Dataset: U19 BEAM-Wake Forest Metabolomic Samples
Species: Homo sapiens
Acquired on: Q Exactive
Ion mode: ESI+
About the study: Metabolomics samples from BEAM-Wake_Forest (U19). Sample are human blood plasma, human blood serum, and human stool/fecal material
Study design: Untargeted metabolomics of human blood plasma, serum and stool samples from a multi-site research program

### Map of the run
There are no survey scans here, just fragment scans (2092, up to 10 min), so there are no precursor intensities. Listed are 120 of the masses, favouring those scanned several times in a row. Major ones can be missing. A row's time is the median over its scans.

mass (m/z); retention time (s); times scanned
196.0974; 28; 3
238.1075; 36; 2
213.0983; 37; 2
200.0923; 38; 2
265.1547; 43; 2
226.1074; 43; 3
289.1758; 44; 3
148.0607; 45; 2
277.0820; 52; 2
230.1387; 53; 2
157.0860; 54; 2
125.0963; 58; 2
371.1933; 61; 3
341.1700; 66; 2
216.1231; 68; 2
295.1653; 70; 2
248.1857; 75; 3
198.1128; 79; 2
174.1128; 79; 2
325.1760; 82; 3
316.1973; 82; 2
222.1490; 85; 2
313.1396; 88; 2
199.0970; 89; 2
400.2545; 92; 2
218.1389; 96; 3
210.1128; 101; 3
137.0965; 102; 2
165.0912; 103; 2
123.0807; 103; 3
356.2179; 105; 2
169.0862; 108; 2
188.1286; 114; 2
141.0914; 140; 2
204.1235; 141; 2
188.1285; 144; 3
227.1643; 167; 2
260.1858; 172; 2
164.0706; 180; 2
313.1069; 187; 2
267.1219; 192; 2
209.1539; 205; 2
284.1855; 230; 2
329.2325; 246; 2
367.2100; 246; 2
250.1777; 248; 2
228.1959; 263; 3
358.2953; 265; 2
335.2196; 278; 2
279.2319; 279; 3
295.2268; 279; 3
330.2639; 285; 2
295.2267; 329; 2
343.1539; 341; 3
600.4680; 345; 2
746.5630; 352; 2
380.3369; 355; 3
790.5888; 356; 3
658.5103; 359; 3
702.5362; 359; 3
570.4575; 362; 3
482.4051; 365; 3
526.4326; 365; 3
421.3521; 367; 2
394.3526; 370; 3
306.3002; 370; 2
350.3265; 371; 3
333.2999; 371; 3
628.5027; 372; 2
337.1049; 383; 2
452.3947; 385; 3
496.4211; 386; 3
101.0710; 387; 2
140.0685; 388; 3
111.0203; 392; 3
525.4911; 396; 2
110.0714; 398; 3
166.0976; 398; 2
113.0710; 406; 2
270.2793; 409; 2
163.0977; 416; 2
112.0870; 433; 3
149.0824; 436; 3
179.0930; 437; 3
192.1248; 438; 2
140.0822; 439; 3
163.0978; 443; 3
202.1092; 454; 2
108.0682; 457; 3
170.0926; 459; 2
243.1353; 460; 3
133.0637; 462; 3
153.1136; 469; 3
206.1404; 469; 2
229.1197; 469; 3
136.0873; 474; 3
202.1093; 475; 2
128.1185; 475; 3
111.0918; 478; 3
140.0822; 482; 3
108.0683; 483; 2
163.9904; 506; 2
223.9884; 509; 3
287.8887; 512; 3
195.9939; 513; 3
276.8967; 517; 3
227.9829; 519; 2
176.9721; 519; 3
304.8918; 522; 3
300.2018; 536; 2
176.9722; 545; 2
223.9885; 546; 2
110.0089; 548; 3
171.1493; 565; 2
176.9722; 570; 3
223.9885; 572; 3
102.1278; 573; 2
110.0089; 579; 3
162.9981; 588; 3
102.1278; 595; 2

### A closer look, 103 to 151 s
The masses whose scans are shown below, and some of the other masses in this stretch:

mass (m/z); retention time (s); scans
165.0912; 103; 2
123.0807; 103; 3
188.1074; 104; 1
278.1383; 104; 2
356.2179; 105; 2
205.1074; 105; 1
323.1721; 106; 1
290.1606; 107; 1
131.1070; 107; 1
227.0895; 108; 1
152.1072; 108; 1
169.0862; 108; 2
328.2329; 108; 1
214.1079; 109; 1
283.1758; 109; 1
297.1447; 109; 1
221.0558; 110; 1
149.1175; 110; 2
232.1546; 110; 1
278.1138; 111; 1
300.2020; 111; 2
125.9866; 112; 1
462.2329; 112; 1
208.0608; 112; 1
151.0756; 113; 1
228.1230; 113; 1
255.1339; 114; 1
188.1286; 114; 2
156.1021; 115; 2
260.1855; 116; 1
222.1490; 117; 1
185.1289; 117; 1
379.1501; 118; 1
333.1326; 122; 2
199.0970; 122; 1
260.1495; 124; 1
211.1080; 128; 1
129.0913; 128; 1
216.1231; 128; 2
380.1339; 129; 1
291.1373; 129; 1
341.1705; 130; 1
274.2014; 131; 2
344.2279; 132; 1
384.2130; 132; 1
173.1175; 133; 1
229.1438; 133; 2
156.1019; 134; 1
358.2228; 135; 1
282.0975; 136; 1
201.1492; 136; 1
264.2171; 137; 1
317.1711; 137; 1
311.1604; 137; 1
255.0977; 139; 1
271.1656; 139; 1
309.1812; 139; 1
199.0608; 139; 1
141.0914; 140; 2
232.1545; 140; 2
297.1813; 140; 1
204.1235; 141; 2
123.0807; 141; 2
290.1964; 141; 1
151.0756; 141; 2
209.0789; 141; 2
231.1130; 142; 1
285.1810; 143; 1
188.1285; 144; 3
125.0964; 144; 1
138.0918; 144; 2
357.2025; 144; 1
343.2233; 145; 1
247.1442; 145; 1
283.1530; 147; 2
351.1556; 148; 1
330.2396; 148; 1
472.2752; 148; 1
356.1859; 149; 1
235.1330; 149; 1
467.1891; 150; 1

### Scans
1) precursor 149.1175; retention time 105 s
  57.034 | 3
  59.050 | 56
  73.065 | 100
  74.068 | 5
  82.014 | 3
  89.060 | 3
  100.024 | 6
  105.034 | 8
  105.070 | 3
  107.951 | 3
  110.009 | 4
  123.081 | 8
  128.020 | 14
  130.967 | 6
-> Likely formula C7H16O3 ([M+H]+, ion C7H17O3+). Class: Organooxygen compounds.
Peaks: m/z 59.050 C3H7O+ loss of C4H10O2 | m/z 73.065 C4H9O+ loss of C3H8O2

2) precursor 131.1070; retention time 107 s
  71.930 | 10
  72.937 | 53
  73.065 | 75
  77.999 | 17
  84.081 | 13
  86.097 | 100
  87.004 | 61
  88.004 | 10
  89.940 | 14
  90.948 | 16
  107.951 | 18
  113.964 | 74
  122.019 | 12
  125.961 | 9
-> Fragments with one fitting formula: 86.097 C5H12N+, 84.081 C5H10N+, 73.065 C4H9O+. No confident formula. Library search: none.

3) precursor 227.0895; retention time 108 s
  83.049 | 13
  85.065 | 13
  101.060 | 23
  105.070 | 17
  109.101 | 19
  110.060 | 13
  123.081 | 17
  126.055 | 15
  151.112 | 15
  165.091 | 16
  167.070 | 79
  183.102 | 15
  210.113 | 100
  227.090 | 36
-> Likely formula C9H16O5 ([M+Na]+, ion C9H16NaO5+). Another ion of the same compound would help confirm this.
Peaks: m/z 83.049 C5H7O+ | m/z 85.065 C5H9O+ | m/z 101.060 C5H9O2+ | m/z 105.070 C8H9+ | m/z 109.101 C8H13+ | m/z 123.081 C8H11O+ | m/z 167.070 C9H11O3+ | m/z 227.090 C9H16NaO5+ (precursor)

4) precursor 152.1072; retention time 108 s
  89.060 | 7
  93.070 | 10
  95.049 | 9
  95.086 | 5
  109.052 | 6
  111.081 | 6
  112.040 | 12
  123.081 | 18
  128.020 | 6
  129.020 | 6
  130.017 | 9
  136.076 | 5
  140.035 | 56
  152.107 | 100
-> Likely formula C9H13NO ([M+H]+, ion C9H14NO+).

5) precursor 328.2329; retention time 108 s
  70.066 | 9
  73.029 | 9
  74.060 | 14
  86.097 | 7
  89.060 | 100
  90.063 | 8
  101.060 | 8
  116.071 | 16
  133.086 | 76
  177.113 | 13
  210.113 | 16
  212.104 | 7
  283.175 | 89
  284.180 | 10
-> Tentatively CCOCCOCCOCCOCCOCCOCCO (C14H30O7, [M+NH4]+). Class: Organooxygen compounds.
Peaks: m/z 73.029 C3H5O2+ | m/z 89.060 C4H9O2+ | m/z 101.060 C5H9O2+ | m/z 133.086 C6H13O3+ | m/z 177.113 C8H17O4+ | m/z 283.175 C12H27O7+ loss of C2H7N
Ranked candidates for C14H30O7 [M+NH4]+: CCOCCOCCOCCOCCOCCOCCO 0.58 | something else 0.42

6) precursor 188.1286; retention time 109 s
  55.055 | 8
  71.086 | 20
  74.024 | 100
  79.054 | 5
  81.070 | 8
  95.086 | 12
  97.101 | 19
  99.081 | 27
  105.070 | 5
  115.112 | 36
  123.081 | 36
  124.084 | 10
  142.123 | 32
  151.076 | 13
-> Tentatively 2-amino-4-oxononanoic acid, CCCCCC(=O)CC(N)C(=O)O (C9H17NO3, [M+H]+). Class: Carboxylic acids and derivatives.
Peaks: m/z 55.055 C4H7+ | m/z 71.086 C5H11+ | m/z 74.024 C2H4NO2+ | m/z 79.054 C6H7+ | m/z 81.070 C6H9+ | m/z 95.086 C7H11+ loss of C2H7NO3 | m/z 97.101 C7H13+ loss of C2H5NO3 | m/z 99.081 C6H11O+ loss of C3H7NO2 | m/z 105.070 C8H9+ | m/z 115.112 C7H15O+ loss of C2H3NO2 | m/z 123.081 C8H11O+ | m/z 142.123 C8H16NO+ loss of CH2O2
Ranked candidates for C9H17NO3 [M+H]+: 2-amino-4-oxononanoic acid, CCCCCC(=O)CC(N)C(=O)O 0.70 | something else 0.30

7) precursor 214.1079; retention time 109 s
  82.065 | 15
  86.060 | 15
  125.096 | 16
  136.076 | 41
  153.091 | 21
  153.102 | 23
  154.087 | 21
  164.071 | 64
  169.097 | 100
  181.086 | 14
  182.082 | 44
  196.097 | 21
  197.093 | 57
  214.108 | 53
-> Ion formula C10H16NO4+; adduct and structure open.
Peaks: m/z 82.065 C5H8N+ | m/z 86.060 C4H8NO+ | m/z 125.096 C8H13O+ loss of C2H3NO3 | m/z 136.076 C8H10NO+ loss of C2H6O3 | m/z 153.091 C9H13O2+ loss of CH3NO2 | m/z 154.087 C8H12NO2+ loss of C2H4O2 | m/z 164.071 C9H10NO2+ | m/z 182.082 C9H12NO3+ loss of CH4O | m/z 196.097 C10H14NO3+ loss of H2O | m/z 214.108 C10H16NO4+ (precursor)

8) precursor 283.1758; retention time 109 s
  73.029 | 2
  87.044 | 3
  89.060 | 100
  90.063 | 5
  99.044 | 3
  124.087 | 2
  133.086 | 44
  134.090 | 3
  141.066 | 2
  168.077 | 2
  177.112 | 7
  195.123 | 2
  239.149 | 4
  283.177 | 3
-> Hexaethylene glycol, C12H26O7, [M+H]+, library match (level 2). SMILES OCCOCCOCCOCCOCCOCCO. Belongs to Organic oxygen compounds > Organooxygen compounds.
Peaks: m/z 87.044 C4H7O2+ | m/z 89.060 C4H9O2+ | m/z 133.086 C6H13O3+ | m/z 177.112 C8H17O4+ | m/z 195.123 C8H19O5+ loss of C4H8O2 | m/z 239.149 C10H23O6+ loss of C2H4O | m/z 283.177 C12H27O7+ (precursor)

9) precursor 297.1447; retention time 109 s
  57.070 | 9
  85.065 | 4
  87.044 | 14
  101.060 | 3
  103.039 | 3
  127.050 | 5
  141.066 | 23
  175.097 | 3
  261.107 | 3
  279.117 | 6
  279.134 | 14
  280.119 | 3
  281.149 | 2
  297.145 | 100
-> Ion formula C14H21N2O5+; adduct and structure open.
Peaks: m/z 57.070 C4H9+ | m/z 85.065 C5H9O+ | m/z 87.044 C4H7O2+ | m/z 101.060 C5H9O2+ | m/z 103.039 C4H7O3+ | m/z 127.050 C5H7N2O2+ | m/z 141.066 C6H9N2O2+ | m/z 175.097 C8H15O4+ | m/z 279.134 C14H19N2O4+ loss of H2O | m/z 280.119 C14H18NO5+ loss of NH3 | m/z 297.145 C14H21N2O5+ (precursor)

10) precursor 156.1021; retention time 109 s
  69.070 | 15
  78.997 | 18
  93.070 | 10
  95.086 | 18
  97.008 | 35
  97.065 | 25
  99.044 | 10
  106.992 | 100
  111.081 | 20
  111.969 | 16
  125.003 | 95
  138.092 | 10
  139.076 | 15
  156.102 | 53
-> Ion formula C8H14NO2+; adduct and structure open. Much of the strong signal is not assigned to this ion.

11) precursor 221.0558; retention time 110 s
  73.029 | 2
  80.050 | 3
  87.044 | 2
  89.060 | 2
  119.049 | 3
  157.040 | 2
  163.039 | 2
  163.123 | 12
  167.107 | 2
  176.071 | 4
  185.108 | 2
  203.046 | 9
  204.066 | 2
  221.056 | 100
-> Mass differences fit H2O to 203.046, CH2O2 + H2O to 157.040. Fragments with one fitting formula: 89.060 C4H9O2+, 87.044 C4H7O2+, 80.050 C5H6N+, 73.029 C3H5O2+. No confident formula. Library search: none.

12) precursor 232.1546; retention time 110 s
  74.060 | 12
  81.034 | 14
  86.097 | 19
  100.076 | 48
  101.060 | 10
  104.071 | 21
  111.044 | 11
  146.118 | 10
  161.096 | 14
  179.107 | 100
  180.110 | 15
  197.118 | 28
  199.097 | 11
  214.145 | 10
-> Ion formula C11H22NO4+; adduct and structure open.
Peaks: m/z 81.034 C5H5O+ | m/z 101.060 C5H9O2+ | m/z 111.044 C6H7O2+ | m/z 161.096 C11H13O+ | m/z 179.107 C11H15O2+ loss of 2 H2O + NH3 | m/z 197.118 C11H17O3+ loss of H2O + NH3 | m/z 214.145 C11H20NO3+ loss of H2O

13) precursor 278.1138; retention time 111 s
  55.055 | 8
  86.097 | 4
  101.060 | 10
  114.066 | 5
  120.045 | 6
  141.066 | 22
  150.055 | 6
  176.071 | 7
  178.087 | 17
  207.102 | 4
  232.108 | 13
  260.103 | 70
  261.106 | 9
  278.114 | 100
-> Ion formula C13H16N3O4+; adduct and structure open.
Peaks: m/z 55.055 C4H7+ | m/z 86.097 C5H12N+ | m/z 101.060 C5H9O2+ | m/z 114.066 C4H8N3O+ | m/z 120.045 C7H6NO+ | m/z 141.066 C6H9N2O2+ | m/z 150.055 C8H8NO2+ | m/z 176.071 C10H10NO2+ | m/z 178.087 C10H12NO2+ | m/z 207.102 C12H15O3+ loss of CHN3O | m/z 232.108 C12H14N3O2+ loss of CH2O2 | m/z 260.103 C13H14N3O3+ loss of H2O | m/z 278.114 C13H16N3O4+ (precursor)

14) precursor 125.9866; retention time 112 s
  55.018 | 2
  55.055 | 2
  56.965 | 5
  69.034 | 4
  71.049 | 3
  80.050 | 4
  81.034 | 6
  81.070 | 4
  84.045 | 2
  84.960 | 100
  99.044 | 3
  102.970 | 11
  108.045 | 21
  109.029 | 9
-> Probably not a sample metabolite as such: calcium adduct ion, CaC3H4NO2+.

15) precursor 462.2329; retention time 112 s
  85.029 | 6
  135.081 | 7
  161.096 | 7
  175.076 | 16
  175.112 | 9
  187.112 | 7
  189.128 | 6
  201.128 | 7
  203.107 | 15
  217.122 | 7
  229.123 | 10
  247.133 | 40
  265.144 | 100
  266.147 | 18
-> Likely formula C21H32O10 ([M+NH4]+, ion C21H36NO10+).
Peaks: m/z 85.029 C4H5O2+ | m/z 135.081 C9H11O+ | m/z 161.096 C11H13O+ | m/z 175.076 C11H11O2+ | m/z 175.112 C12H15O+ | m/z 187.112 C13H15O+ | m/z 189.128 C13H17O+ | m/z 201.128 C14H17O+ | m/z 203.107 C13H15O2+ | m/z 217.122 C14H17O2+ | m/z 229.123 C15H17O2+ | m/z 247.133 C15H19O3+ | m/z 265.144 C15H21O4+
Ranked candidates for C21H32O10 [M+NH4]+: dihydrophaseic acid 4-O-glucoside, CC(C=CC1(O)C2(C)COC1(C)CC(OC1OC(CO)C(O)C(O)C1O)C2)=CC(=O)O 0.27 | CC1C2(OC3OC(CO)C(O)C(O)C3O)CC34CC(=O)OC3(CC(O)C4C)C1(C)CO2 0.05 | something else 0.68

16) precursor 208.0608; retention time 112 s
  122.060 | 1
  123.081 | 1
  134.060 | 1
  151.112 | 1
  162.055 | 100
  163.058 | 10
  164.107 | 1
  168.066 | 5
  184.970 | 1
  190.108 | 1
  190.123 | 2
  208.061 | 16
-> Likely formula C10H9NO4 ([M+H]+, ion C10H10NO4+).
Peaks: m/z 162.055 C9H8NO2+ loss of CH2O2 | m/z 208.061 C10H10NO4+ (precursor)

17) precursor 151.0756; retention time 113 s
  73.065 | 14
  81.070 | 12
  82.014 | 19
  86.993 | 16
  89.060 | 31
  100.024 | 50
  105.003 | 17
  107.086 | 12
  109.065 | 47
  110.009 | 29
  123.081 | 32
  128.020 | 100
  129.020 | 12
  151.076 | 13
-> Ion formula C9H11O2+; adduct and structure open. Much of the strong signal is not assigned to this ion.

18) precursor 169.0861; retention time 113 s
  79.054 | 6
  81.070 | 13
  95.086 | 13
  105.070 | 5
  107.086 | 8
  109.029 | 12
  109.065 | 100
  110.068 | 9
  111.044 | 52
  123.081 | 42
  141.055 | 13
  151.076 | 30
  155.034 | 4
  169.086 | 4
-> Ion formula C9H13O3+; adduct and structure open.
Peaks: m/z 79.054 C6H7+ loss of C3H6O3 | m/z 81.070 C6H9+ loss of C3H4O3 | m/z 95.086 C7H11+ loss of C2H2O3 | m/z 105.070 C8H9+ loss of CH2O2 + H2O | m/z 107.086 C8H11+ loss of CH2O3 | m/z 109.029 C6H5O2+ loss of C3H8O | m/z 109.065 C7H9O+ loss of C2H4O2 | m/z 111.044 C6H7O2+ loss of C3H6O | m/z 123.081 C8H11O+ loss of CH2O2 | m/z 141.055 C7H9O3+ loss of C2H4 | m/z 151.076 C9H11O2+ loss of H2O | m/z 169.086 C9H13O3+ (precursor)
Ranked candidates for C9H12O3 [M+H]+: 3-methyl-2-(3-oxobutyl)-2H-furan-5-one, CC(=O)CCC1OC(=O)C=C1C 0.18 | Epoxyoxophorone, CC1(C)CC(=O)C2OC2(C)C1=O 0.04 | 2-(3-oxobutyl)cyclopentane-1,3-dione, CC(=O)CCC1C(=O)CCC1=O 0.03 | CC(=O)CCC1=C(C)COC1=O (in silico) 0.03 | something else 0.72

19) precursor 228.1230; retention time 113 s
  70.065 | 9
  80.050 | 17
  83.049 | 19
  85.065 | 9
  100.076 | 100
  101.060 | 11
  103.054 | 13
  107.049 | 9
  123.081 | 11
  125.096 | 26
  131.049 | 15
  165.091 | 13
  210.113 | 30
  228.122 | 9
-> Ion formula C11H18NO4+; adduct and structure open.
Peaks: m/z 70.065 C4H8N+ | m/z 80.050 C5H6N+ | m/z 83.049 C5H7O+ | m/z 85.065 C5H9O+ | m/z 100.076 C5H10NO+ | m/z 101.060 C5H9O2+ | m/z 103.054 C8H7+ | m/z 107.049 C7H7O+ | m/z 123.081 C8H11O+ | m/z 125.096 C8H13O+ | m/z 131.049 C9H7O+ | m/z 165.091 C10H13O2+ loss of CH5NO2 | m/z 210.113 C11H16NO3+ loss of H2O | m/z 228.122 C11H18NO4+ (precursor)

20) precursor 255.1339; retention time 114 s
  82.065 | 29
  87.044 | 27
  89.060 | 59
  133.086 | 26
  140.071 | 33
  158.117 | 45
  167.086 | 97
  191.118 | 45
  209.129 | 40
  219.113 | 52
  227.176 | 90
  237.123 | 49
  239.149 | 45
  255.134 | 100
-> Likely formula C12H18N2O4 ([M+H]+, ion C12H19N2O4+).
Peaks: m/z 82.065 C5H8N+ | m/z 87.044 C4H7O2+ | m/z 89.060 C4H9O2+ | m/z 133.086 C6H13O3+ | m/z 140.071 C7H10NO2+ | m/z 158.117 C8H16NO2+ loss of C4H3NO2 | m/z 191.118 C11H15N2O+ loss of CH2O2 + H2O | m/z 209.129 C11H17N2O2+ loss of CH2O2 | m/z 219.113 C12H15N2O2+ loss of 2 H2O | m/z 255.134 C12H19N2O4+ (precursor)

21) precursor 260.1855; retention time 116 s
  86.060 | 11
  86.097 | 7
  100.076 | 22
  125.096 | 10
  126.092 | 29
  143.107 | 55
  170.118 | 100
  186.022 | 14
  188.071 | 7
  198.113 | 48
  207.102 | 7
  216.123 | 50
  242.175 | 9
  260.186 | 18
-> Ion formula probably C13H26NO4+.
Peaks: m/z 86.060 C4H8NO+ | m/z 86.097 C5H12N+ | m/z 100.076 C5H10NO+ | m/z 125.096 C8H13O+ | m/z 126.092 C7H12NO+ | m/z 143.107 C8H15O2+ | m/z 170.118 C9H16NO2+ loss of C4H10O2 | m/z 198.113 C10H16NO3+ | m/z 216.123 C10H18NO4+ loss of C3H8 | m/z 242.175 C13H24NO3+ loss of H2O | m/z 260.186 C13H26NO4+ (precursor)

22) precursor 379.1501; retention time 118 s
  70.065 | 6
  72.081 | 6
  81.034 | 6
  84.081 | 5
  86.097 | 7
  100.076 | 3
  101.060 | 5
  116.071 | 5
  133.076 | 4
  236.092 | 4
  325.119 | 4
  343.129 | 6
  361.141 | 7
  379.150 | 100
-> Ion formula probably C18H23N2O7+.
Peaks: m/z 70.065 C4H8N+ | m/z 72.081 C4H10N+ | m/z 81.034 C5H5O+ | m/z 84.081 C5H10N+ | m/z 86.097 C5H12N+ | m/z 100.076 C5H10NO+ | m/z 101.060 C5H9O2+ | m/z 116.071 C5H10NO2+ | m/z 133.076 C8H9N2+ | m/z 236.092 C12H14NO4+ | m/z 325.119 C18H17N2O4+ loss of 3 H2O | m/z 343.129 C18H19N2O5+ loss of 2 H2O | m/z 361.141 C18H21N2O6+ loss of H2O | m/z 379.150 C18H23N2O7+ (precursor)

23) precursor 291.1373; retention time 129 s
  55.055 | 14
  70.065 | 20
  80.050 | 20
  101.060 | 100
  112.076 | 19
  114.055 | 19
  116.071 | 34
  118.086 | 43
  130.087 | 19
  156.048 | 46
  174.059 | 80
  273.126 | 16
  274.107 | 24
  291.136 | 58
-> Formula only (level 4): C12H22N2O4S, [M+H]+.
Peaks: m/z 55.055 C4H7+ | m/z 70.065 C4H8N+ | m/z 80.050 C5H6N+ | m/z 101.060 C5H9O2+ | m/z 112.076 C6H10NO+ | m/z 114.055 C5H8NO2+ | m/z 116.071 C5H10NO2+ | m/z 118.086 C5H12NO2+ | m/z 130.087 C6H12NO2+ | m/z 156.048 C7H10NOS+ | m/z 174.059 C7H12NO2S+ | m/z 273.126 C12H21N2O3S+ loss of H2O | m/z 291.136 C12H23N2O4S+ (precursor)

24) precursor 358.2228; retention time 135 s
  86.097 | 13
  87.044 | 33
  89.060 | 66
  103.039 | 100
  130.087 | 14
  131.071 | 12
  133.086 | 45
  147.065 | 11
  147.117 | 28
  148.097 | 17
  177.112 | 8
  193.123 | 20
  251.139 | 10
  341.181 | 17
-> Level 4: C18H31NO6 | [M+H]+.
Peaks: m/z 86.097 C5H12N+ | m/z 87.044 C4H7O2+ | m/z 89.060 C4H9O2+ | m/z 103.039 C4H7O3+ | m/z 130.087 C6H12NO2+ | m/z 131.071 C6H11O3+ | m/z 133.086 C6H13O3+ | m/z 147.065 C6H11O4+ | m/z 147.117 C11H15+ | m/z 148.097 C6H14NO3+ | m/z 177.112 C8H17O4+ | m/z 193.123 C12H17O2+

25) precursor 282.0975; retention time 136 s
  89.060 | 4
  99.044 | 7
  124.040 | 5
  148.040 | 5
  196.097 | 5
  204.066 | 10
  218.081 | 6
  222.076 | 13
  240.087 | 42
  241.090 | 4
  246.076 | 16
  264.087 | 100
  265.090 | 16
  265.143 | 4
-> Likely formula C13H15NO6 ([M+H]+, ion C13H16NO6+).
Peaks: m/z 89.060 C4H9O2+ | m/z 99.044 C5H7O2+ | m/z 124.040 C6H6NO2+ | m/z 148.040 C8H6NO2+ | m/z 196.097 C10H14NO3+ loss of C3H2O3 | m/z 204.066 C11H10NO3+ loss of C2H6O3 | m/z 218.081 C12H12NO3+ loss of CH2O2 + H2O | m/z 222.076 C11H12NO4+ loss of C2H4O2 | m/z 240.087 C11H14NO5+ loss of C2H2O | m/z 246.076 C13H12NO4+ loss of 2 H2O | m/z 264.087 C13H14NO5+ loss of H2O

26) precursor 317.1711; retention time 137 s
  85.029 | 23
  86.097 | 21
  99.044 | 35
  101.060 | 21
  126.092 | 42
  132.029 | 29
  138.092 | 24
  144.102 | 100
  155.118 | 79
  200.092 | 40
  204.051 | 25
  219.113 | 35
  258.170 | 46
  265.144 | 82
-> Mass differences fit C6H10O5 to 155.118. Fragments with one fitting formula: 155.118 C8H15N2O+, 144.102 C7H14NO2+, 138.092 C8H12NO+, 126.092 C7H12NO+, 101.060 C5H9O2+, 99.044 C5H7O2+, 86.097 C5H12N+, 85.029 C4H5O2+. No confident formula. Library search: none.

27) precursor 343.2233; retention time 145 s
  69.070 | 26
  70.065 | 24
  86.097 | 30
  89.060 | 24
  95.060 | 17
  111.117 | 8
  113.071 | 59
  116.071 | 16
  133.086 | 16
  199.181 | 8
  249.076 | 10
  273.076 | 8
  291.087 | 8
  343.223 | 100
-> Ion formula probably C17H31N2O5+. Another ion of the same compound would help confirm this.
Peaks: m/z 69.070 C5H9+ | m/z 70.065 C4H8N+ | m/z 86.097 C5H12N+ | m/z 95.060 C5H7N2+ | m/z 111.117 C8H15+ | m/z 113.071 C5H9N2O+ | m/z 116.071 C5H10NO2+ | m/z 199.181 C11H23N2O+ | m/z 343.223 C17H31N2O5+ (precursor)

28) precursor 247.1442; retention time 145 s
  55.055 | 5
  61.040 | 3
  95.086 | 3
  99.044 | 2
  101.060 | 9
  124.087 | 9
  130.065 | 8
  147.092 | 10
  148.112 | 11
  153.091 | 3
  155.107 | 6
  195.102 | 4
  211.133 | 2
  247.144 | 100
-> Ion formula probably C14H19N2O2+.
Peaks: m/z 55.055 C4H7+ | m/z 95.086 C7H11+ | m/z 99.044 C5H7O2+ | m/z 101.060 C5H9O2+ | m/z 130.065 C9H8N+ | m/z 147.092 C9H11N2+ | m/z 148.112 C10H14N+ loss of C4H5NO2 | m/z 153.091 C9H13O2+ loss of C5H6N2 | m/z 155.107 C9H15O2+ loss of C5H4N2 | m/z 247.144 C14H19N2O2+ (precursor)

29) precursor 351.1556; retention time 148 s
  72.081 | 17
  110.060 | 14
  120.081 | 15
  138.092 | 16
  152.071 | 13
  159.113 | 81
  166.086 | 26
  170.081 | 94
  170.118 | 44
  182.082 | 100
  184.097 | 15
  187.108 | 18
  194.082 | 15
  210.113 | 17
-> Candidate ion formulas, none certain: C17H23N2O6+, score 0.59. Top candidate: [M+H]+ of C17H22N2O6. If C17H23N2O6+: fragment formulas: 210.113 C11H16NO3+, 194.082 C10H12NO3+, 187.108 C8H15N2O3+, 184.097 C9H14NO3+, 182.082 C9H12NO3+, 170.118 C9H16NO2+, 170.081 C8H12NO3+, 166.086 C9H12NO2+, 159.113 C7H15N2O2+, 152.071 C8H10NO2+, 138.092 C8H12NO+, 120.081 C8H10N+, 110.060 C6H8NO+, 72.081 C4H10N+. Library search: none.

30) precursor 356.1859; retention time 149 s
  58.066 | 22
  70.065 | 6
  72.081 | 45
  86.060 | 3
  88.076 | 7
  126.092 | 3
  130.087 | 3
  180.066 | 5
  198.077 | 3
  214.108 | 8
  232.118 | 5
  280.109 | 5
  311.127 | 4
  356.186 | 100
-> Ion formula C21H26NO4+; adduct and structure open.
Peaks: m/z 58.066 C3H8N+ | m/z 70.065 C4H8N+ | m/z 72.081 C4H10N+ | m/z 86.060 C4H8NO+ | m/z 88.076 C4H10NO+ | m/z 126.092 C7H12NO+ | m/z 130.087 C6H12NO2+ | m/z 180.066 C9H10NO3+ | m/z 198.077 C9H12NO4+ | m/z 214.108 C10H16NO4+ | m/z 280.109 C18H16O3+• | m/z 311.127 C19H19O4+ loss of C2H7N | m/z 356.186 C21H26NO4+ (precursor)

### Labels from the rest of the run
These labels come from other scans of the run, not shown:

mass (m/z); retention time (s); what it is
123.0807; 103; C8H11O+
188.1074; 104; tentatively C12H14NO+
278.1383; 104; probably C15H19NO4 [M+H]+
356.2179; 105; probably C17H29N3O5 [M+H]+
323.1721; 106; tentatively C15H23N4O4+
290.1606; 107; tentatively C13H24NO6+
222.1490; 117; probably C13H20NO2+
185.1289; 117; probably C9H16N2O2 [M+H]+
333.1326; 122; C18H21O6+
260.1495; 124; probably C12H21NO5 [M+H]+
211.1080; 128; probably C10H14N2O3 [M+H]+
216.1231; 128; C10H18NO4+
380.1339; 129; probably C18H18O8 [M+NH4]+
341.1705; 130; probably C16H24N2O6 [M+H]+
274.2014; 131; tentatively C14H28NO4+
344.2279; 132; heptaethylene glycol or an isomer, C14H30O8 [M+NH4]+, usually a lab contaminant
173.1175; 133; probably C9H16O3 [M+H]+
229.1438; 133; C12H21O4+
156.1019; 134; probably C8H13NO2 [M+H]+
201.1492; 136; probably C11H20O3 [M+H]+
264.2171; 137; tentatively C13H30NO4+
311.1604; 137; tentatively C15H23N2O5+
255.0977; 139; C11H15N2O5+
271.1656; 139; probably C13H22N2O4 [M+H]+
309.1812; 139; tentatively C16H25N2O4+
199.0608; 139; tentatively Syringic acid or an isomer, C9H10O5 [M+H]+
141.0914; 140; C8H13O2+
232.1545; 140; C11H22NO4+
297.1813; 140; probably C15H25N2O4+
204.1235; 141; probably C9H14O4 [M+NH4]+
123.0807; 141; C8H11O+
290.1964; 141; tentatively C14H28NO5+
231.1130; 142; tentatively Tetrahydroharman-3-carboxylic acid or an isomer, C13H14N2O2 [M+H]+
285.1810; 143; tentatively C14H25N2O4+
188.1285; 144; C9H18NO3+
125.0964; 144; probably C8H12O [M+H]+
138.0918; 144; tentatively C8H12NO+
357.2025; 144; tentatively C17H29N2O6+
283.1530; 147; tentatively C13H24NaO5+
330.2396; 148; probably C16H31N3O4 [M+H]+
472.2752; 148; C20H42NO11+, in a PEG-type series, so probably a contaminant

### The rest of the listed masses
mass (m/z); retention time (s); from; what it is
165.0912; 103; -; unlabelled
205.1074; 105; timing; probably [M+H]+ of the molecule that gives 227.0895 (C9H16O5)
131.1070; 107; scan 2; unlabelled
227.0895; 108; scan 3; probably C9H16O5 [M+Na]+
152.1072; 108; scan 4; probably C9H13NO [M+H]+
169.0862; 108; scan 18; C9H13O3+
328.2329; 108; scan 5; tentatively CCOCCOCCOCCOCCOCCOCCO, C14H30O7 [M+NH4]+, usually a lab contaminant
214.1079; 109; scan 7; C10H16NO4+
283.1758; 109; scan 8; putatively Hexaethylene glycol, C12H26O7 [M+H]+, usually a lab contaminant
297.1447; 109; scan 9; C14H21N2O5+
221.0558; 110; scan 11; unlabelled
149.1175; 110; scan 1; probably C7H16O3 [M+H]+
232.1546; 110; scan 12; C11H22NO4+
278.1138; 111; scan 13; C13H16N3O4+
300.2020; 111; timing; probably [M+NH4]+ of the molecule that gives 283.1758 (putatively Hexaethylene glycol), usually a lab contaminant
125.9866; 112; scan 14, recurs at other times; probably a calcium adduct ion (perhaps background, or a peak's tail)
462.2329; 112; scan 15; probably C21H32O10 [M+NH4]+
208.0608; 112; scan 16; probably C10H9NO4 [M+H]+
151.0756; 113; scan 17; probably C9H11O2+ (the spectrum may be mixed)
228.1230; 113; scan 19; C11H18NO4+
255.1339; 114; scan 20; probably C12H18N2O4 [M+H]+
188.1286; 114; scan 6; tentatively 2-amino-4-oxononanoic acid, C9H17NO3 [M+H]+
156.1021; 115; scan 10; probably C8H14NO2+ (the spectrum may be mixed)
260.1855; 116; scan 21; tentatively C13H26NO4+
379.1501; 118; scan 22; tentatively C18H23N2O7+
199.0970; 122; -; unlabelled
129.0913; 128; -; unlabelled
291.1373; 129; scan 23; probably C12H22N2O4S [M+H]+
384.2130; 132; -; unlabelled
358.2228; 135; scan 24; probably C18H31NO6 [M+H]+
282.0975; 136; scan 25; probably C13H15NO6 [M+H]+
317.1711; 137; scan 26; unlabelled
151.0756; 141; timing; probably [M+H-2H2O]+ of the molecule that gives 204.1235 (C9H14O4)
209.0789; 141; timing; probably [M+Na]+ of the molecule that gives 204.1235 (C9H14O4)
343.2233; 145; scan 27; tentatively C17H31N2O5+
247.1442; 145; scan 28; tentatively C14H19N2O2+
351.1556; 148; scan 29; unlabelled
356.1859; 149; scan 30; C21H26NO4+
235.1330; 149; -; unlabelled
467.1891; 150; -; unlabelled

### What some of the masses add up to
- At 108 s, 2 masses probably come from one molecule, C9H16O5: 227.0895 [M+Na]+ and 205.1074 [M+H]+.
- At 109 s, 2 masses probably come from one molecule, putatively Hexaethylene glycol (C12H26O7), usually a lab contaminant: 283.1758 [M+H]+ and 300.2020 [M+NH4]+.
- At 141 s, 3 masses probably come from one molecule, C9H14O4: 204.1235 [M+NH4]+, 209.0789 [M+Na]+ and 151.0756 [M+H-2H2O]+.